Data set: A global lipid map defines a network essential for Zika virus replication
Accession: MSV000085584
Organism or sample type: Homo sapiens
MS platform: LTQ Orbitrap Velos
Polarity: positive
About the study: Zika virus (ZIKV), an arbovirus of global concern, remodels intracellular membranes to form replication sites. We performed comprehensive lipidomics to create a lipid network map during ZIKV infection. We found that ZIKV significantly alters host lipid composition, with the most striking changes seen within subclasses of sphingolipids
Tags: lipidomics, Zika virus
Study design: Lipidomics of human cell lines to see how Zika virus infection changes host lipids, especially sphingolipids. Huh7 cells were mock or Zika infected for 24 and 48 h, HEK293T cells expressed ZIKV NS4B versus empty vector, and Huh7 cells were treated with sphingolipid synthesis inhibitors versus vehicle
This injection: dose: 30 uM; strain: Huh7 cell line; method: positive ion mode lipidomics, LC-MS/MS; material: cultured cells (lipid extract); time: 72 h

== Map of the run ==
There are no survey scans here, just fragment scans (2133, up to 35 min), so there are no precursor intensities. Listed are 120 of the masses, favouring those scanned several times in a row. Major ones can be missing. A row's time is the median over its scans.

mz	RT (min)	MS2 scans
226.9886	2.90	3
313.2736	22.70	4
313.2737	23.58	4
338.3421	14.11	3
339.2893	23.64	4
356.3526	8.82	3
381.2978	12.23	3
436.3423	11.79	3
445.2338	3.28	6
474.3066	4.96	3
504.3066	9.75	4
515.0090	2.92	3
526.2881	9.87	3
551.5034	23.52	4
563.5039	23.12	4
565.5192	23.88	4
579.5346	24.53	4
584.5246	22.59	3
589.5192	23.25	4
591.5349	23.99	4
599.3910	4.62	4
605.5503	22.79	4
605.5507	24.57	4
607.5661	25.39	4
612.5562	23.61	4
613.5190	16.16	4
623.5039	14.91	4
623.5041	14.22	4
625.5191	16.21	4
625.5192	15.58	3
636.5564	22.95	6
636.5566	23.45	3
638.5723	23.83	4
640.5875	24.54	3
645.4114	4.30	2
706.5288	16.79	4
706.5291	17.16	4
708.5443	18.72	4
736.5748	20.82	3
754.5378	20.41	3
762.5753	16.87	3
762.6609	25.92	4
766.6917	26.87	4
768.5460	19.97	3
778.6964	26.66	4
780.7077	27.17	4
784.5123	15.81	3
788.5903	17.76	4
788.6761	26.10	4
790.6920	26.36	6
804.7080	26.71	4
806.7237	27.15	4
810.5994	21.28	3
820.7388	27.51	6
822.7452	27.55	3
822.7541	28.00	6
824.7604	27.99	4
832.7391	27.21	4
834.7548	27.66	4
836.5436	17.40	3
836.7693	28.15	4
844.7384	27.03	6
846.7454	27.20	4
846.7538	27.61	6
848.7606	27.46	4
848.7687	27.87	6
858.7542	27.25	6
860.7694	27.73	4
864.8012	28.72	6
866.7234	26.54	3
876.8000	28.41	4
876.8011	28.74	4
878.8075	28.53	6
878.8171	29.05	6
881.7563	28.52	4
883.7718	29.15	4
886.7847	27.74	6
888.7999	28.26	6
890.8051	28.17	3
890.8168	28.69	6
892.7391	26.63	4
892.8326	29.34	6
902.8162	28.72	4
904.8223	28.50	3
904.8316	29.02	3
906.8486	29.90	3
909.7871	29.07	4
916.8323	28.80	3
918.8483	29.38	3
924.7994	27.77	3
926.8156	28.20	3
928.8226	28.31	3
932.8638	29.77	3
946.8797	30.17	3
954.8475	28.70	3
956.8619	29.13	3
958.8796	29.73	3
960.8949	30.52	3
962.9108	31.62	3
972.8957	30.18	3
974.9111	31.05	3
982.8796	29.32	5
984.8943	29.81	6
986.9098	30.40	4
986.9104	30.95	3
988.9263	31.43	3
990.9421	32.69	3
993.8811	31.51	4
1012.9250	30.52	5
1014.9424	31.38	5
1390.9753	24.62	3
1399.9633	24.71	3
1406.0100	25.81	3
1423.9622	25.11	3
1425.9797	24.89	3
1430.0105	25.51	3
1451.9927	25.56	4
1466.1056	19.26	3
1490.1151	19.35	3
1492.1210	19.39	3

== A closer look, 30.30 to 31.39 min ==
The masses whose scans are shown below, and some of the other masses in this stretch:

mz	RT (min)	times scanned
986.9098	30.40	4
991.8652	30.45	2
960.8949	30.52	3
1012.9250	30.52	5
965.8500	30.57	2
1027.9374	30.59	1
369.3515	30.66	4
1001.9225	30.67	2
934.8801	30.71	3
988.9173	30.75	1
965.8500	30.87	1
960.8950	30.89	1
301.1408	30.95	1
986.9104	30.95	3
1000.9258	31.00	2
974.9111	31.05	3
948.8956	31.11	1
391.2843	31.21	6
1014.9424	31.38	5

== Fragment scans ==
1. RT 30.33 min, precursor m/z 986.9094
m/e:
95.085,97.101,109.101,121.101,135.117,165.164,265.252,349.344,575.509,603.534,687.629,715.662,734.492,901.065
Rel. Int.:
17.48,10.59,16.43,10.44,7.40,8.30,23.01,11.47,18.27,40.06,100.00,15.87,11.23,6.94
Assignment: Level 3: TG 60:3 | C63H116O6 | [M+NH4]+.
Peak formulas, by exact mass:
  715.662 C47H87O4+
  687.629 C45H83O4+
  603.534 C39H71O4+
  165.164 C12H21+
  135.117 C10H15+
  121.101 C9H13+
  109.101 C8H13+
  97.101 C7H13+
  95.085 C7H11+

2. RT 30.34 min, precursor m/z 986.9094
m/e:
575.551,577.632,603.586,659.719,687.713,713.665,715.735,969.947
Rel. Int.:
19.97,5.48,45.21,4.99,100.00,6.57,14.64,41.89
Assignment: Tentative composition C63H120NO6+.

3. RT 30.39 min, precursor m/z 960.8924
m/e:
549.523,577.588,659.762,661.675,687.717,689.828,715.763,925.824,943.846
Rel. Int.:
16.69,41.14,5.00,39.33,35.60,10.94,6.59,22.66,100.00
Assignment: Tentative composition C61H118NO6+. A better scan would help confirm this.

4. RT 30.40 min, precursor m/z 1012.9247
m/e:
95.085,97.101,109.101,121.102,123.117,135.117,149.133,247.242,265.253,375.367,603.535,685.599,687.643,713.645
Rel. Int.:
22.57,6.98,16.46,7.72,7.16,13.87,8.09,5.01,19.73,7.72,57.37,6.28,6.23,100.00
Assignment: triacylglycerol; TG 62:4; C65H118O6; [M+NH4]+.
Peak formulas, by exact mass:
  713.645 C47H85O4+
  603.535 C39H71O4+
  265.253 C18H33O+
  247.242 C18H31+
  149.133 C11H17+
  135.117 C10H15+
  123.117 C9H15+
  121.102 C9H13+
  109.101 C8H13+
  97.101 C7H13+
  95.085 C7H11+

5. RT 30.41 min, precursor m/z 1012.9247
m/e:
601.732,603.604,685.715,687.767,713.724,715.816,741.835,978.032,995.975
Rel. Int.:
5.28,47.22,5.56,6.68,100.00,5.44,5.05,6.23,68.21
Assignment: The ion is C65H122NO6+. A better scan would help confirm this.

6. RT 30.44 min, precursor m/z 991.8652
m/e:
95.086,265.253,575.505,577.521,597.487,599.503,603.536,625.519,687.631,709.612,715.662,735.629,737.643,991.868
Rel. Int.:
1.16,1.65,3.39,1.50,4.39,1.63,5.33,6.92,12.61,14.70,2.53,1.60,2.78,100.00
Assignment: Elutes with scan 1, and together they fit one molecule, C63H116O6, as [M+NH4]+ there and [M+Na]+ here. That would make the ion C63H116NaO6+.
Peak formulas, by exact mass:
  991.868 C63H116NaO6+ precursor
  735.629 C47H84NaO4+
  603.536 C39H71O4+
  577.521 C37H69O4+
  575.505 C37H67O4+
  265.253 C18H33O+
  95.086 C7H11+

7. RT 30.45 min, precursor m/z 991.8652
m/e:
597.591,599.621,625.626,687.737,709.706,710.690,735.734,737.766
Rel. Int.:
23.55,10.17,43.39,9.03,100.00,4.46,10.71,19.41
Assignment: Comes out with scan 1, and the two masses fit one molecule, C63H116O6, as [M+NH4]+ there and [M+Na]+ here. The ion is then C63H116NaO6+.
Peak formulas, by exact mass:
  735.734 C50H96NaO+
  709.706 C46H93O4+
  687.737 C48H95O+
  625.626 C42H82NaO+

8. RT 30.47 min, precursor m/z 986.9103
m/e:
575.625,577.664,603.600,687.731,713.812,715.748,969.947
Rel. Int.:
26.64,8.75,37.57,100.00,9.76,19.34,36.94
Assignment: Tentative composition C63H120NO6+.

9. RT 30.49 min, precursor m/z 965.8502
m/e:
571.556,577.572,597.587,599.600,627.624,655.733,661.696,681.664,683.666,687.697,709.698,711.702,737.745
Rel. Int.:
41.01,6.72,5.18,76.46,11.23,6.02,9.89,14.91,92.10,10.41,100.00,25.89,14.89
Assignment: Tentative composition C61H114NaO6+. This ion alone may not settle the call.

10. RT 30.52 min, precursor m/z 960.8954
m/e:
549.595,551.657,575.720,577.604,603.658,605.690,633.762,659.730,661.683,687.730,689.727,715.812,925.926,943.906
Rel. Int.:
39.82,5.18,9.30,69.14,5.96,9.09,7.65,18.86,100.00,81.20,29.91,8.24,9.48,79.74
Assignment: Tentative composition C61H118NO6+.

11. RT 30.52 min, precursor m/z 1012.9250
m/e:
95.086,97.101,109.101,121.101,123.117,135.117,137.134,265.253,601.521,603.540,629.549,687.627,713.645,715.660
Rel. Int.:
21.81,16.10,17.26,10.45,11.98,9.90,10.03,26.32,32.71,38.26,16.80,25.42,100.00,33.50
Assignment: Level 3: TG 62:4 | C65H118O6 | [M+NH4]+. Sum composition; the individual chains are not resolved.
Peak formulas, by exact mass:
  715.660 C47H87O4+
  713.645 C47H85O4+
  687.627 C45H83O4+
  629.549 C41H73O4+
  601.521 C39H69O4+
  265.253 C18H33O+
  137.134 C10H17+
  135.117 C10H15+
  123.117 C9H15+
  121.101 C9H13+
  109.101 C8H13+
  97.101 C7H13+
  95.086 C7H11+

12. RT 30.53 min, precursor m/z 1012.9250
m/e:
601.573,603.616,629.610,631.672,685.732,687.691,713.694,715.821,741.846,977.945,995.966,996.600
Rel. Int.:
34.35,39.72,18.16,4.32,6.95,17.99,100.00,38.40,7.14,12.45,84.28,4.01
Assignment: Tentative composition C65H122NO6+.

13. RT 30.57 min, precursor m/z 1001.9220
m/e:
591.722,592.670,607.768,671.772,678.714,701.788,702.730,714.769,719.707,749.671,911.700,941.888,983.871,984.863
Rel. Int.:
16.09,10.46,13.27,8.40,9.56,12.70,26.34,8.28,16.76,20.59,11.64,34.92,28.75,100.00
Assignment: Tentative composition C63H121N2O6+. This ion alone may not settle the call.

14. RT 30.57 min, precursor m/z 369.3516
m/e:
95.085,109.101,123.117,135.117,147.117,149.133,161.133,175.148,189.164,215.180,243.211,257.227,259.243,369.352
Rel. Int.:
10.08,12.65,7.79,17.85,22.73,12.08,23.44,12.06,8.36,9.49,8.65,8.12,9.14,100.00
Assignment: The ion is C27H45+. Confidence 1.00. Likely class: Steroids and steroid derivatives.
Peak formulas, by exact mass:
  369.352 C27H45+ precursor
  259.243 C19H31+ (loss of C8H14)
  257.227 C19H29+ (loss of C8H16)
  243.211 C18H27+ (loss of C9H18)
  215.180 C16H23+ (loss of C11H22)
  189.164 C14H21+ (loss of C13H24)
  175.148 C13H19+ (loss of C14H26)
  161.133 C12H17+
  149.133 C11H17+
  147.117 C11H15+
  135.117 C10H15+
  123.117 C9H15+
  109.101 C8H13+
  95.085 C7H11+

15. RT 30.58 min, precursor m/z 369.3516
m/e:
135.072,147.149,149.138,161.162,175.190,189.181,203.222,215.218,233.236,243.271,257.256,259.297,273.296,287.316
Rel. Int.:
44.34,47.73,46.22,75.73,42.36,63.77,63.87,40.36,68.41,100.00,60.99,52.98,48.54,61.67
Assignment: The ion is C27H45+. A better scan would help confirm this. Much of the strong signal is not assigned to this ion.

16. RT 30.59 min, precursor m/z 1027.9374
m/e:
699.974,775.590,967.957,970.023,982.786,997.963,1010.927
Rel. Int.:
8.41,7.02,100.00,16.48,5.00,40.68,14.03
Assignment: Tentative composition C65H123N2O6+. This ion alone may not settle the call. Confidence 0.72.

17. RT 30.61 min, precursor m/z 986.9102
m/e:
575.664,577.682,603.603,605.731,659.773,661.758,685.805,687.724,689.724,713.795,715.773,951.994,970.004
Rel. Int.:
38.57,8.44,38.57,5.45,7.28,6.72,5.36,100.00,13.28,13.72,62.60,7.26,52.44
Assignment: The ion is C63H120NO6+. Confidence 0.95.
Peak formulas, by exact mass:
  715.773 C50H99O+
  661.758 C47H97+

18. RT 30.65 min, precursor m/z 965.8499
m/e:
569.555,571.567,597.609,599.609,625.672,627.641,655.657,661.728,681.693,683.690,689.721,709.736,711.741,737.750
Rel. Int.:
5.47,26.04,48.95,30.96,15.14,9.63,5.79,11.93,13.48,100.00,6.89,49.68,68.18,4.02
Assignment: Tentative composition C61H114NaO6+.
Peak formulas, by exact mass:
  737.750 C50H98NaO+
  711.741 C50H95O+
  689.721 C47H93O2+
  683.690 C44H91O4+
  681.693 C48H89O+
  627.641 C42H84NaO+
  599.609 C40H80NaO+
  571.567 C36H75O4+

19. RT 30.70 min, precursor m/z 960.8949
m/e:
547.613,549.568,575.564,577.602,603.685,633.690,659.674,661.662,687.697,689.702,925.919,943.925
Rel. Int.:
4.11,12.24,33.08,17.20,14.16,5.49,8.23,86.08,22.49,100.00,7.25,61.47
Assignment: Tentative composition C61H118NO6+.

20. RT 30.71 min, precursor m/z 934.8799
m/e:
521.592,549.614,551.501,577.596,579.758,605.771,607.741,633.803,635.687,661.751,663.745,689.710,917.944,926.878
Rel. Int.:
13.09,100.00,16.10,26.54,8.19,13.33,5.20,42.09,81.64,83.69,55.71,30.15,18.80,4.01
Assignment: Tentative composition C59H116NO6+.

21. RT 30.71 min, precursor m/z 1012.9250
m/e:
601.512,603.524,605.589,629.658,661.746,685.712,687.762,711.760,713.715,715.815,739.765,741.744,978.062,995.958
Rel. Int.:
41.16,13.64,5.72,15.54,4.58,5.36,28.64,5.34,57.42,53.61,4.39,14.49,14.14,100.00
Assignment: Tentative composition C65H122NO6+.

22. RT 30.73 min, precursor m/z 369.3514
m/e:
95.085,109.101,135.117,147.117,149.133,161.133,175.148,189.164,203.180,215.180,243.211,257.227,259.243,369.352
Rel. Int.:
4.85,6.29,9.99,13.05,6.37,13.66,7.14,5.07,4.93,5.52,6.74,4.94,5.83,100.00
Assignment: The ion is C27H45+. Confidence 1.00. Likely class: Steroids and steroid derivatives.
Peak formulas, by exact mass:
  369.352 C27H45+ precursor
  259.243 C19H31+ (loss of C8H14)
  257.227 C19H29+ (loss of C8H16)
  243.211 C18H27+ (loss of C9H18)
  215.180 C16H23+ (loss of C11H22)
  203.180 C15H23+ (loss of C12H22)
  189.164 C14H21+ (loss of C13H24)
  175.148 C13H19+ (loss of C14H26)
  161.133 C12H17+
  149.133 C11H17+
  147.117 C11H15+
  135.117 C10H15+
  109.101 C8H13+
  95.085 C7H11+

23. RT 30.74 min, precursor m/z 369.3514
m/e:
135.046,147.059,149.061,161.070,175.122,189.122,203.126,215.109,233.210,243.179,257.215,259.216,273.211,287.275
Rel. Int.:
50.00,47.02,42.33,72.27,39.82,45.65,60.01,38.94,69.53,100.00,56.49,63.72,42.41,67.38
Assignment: The ion is C27H45+. A better scan would help confirm this. Much of the strong signal is not assigned to this ion.

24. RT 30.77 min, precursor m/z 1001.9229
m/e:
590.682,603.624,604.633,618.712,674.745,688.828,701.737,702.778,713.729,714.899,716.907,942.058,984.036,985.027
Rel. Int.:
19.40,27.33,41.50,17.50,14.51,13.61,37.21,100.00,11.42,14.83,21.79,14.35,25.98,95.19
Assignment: Tentative composition C63H121N2O6+. This ion alone may not settle the call.

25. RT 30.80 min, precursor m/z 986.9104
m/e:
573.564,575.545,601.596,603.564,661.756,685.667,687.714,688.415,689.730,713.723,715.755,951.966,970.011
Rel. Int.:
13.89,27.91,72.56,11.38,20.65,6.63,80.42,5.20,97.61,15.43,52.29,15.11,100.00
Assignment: Tentative composition C63H120NO6+.

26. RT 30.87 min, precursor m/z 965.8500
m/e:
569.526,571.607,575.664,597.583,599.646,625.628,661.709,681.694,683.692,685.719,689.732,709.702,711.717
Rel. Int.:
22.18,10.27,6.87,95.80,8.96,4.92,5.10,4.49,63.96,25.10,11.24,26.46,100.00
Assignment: Tentative composition C61H114NaO6+. This ion alone may not settle the call. Confidence 0.71.
Peak formulas, by exact mass:
  685.719 C46H94NaO+
  683.692 C44H91O4+
  681.694 C48H89O+
  597.583 C38H77O4+
  569.526 C37H70NaO2+

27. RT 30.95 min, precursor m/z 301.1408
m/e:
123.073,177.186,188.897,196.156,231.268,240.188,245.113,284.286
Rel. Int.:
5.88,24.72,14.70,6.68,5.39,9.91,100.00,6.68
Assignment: Tentative composition C16H22NaO4+. A better scan would help confirm this.

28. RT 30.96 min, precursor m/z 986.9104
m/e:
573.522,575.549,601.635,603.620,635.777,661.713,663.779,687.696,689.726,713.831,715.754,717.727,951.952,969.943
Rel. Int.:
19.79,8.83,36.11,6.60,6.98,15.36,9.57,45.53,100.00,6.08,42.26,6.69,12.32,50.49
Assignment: Tentative composition C63H120NO6+.

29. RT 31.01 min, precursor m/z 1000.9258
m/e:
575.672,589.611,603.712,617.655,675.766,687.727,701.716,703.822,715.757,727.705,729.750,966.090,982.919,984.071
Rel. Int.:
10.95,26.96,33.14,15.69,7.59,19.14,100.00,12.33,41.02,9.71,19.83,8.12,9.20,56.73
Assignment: The ion is C64H122NO6+. Confidence 0.98. Likely class: Glycerolipids.
Peak formulas, by exact mass:
  982.919 C64H120NO5+ (loss of H2O)
  729.750 C50H97O2+
  701.716 C48H93O2+

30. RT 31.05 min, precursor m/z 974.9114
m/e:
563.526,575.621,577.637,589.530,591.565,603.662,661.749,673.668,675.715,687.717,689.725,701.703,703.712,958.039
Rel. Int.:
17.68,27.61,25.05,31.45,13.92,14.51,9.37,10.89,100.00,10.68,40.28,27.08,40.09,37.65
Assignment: Tentative composition C62H120NO6+.

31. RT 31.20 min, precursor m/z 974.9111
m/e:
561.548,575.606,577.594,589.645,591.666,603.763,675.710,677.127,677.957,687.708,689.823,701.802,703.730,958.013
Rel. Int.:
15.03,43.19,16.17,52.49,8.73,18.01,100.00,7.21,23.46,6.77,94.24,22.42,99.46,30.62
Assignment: Tentative composition C62H120NO6+.

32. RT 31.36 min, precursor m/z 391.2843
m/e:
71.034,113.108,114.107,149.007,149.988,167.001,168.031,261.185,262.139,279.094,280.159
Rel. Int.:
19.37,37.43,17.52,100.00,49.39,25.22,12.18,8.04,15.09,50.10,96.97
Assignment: Tentative composition C24H39O4+. A better scan would help confirm this. Much of the strong signal is not assigned to this ion.

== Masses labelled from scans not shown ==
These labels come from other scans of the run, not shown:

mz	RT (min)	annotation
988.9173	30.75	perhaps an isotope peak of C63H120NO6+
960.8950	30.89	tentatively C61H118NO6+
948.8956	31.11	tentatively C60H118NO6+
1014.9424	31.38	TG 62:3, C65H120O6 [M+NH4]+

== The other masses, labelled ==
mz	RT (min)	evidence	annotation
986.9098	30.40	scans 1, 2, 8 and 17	TG 60:3, C63H116O6 [M+NH4]+
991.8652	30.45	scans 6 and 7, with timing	probably [M+Na]+ of the molecule that gives 986.9098 (TG 60:3)
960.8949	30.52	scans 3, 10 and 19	tentatively C61H118NO6+
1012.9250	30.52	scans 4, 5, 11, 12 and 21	TG 62:4, C65H118O6 [M+NH4]+
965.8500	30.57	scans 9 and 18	tentatively C61H114NaO6+
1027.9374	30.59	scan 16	tentatively C65H123N2O6+
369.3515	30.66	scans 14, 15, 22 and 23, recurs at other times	C27H45+ (perhaps background, or a peak's tail)
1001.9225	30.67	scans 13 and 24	tentatively C63H121N2O6+
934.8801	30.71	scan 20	tentatively C59H116NO6+
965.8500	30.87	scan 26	tentatively C61H114NaO6+
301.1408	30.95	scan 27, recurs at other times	tentatively C16H22NaO4+ (perhaps background, or a peak's tail)
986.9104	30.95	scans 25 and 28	tentatively C63H120NO6+
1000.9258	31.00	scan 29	C64H122NO6+
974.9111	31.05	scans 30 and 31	tentatively C62H120NO6+
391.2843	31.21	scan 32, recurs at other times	tentatively C24H39O4+ (the spectrum may be mixed) (perhaps background, or a peak's tail)

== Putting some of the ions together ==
- At 30.40 min, 2 masses probably come from one molecule, TG 60:3 (C63H116O6): 986.9098 [M+NH4]+ and 991.8652 [M+Na]+.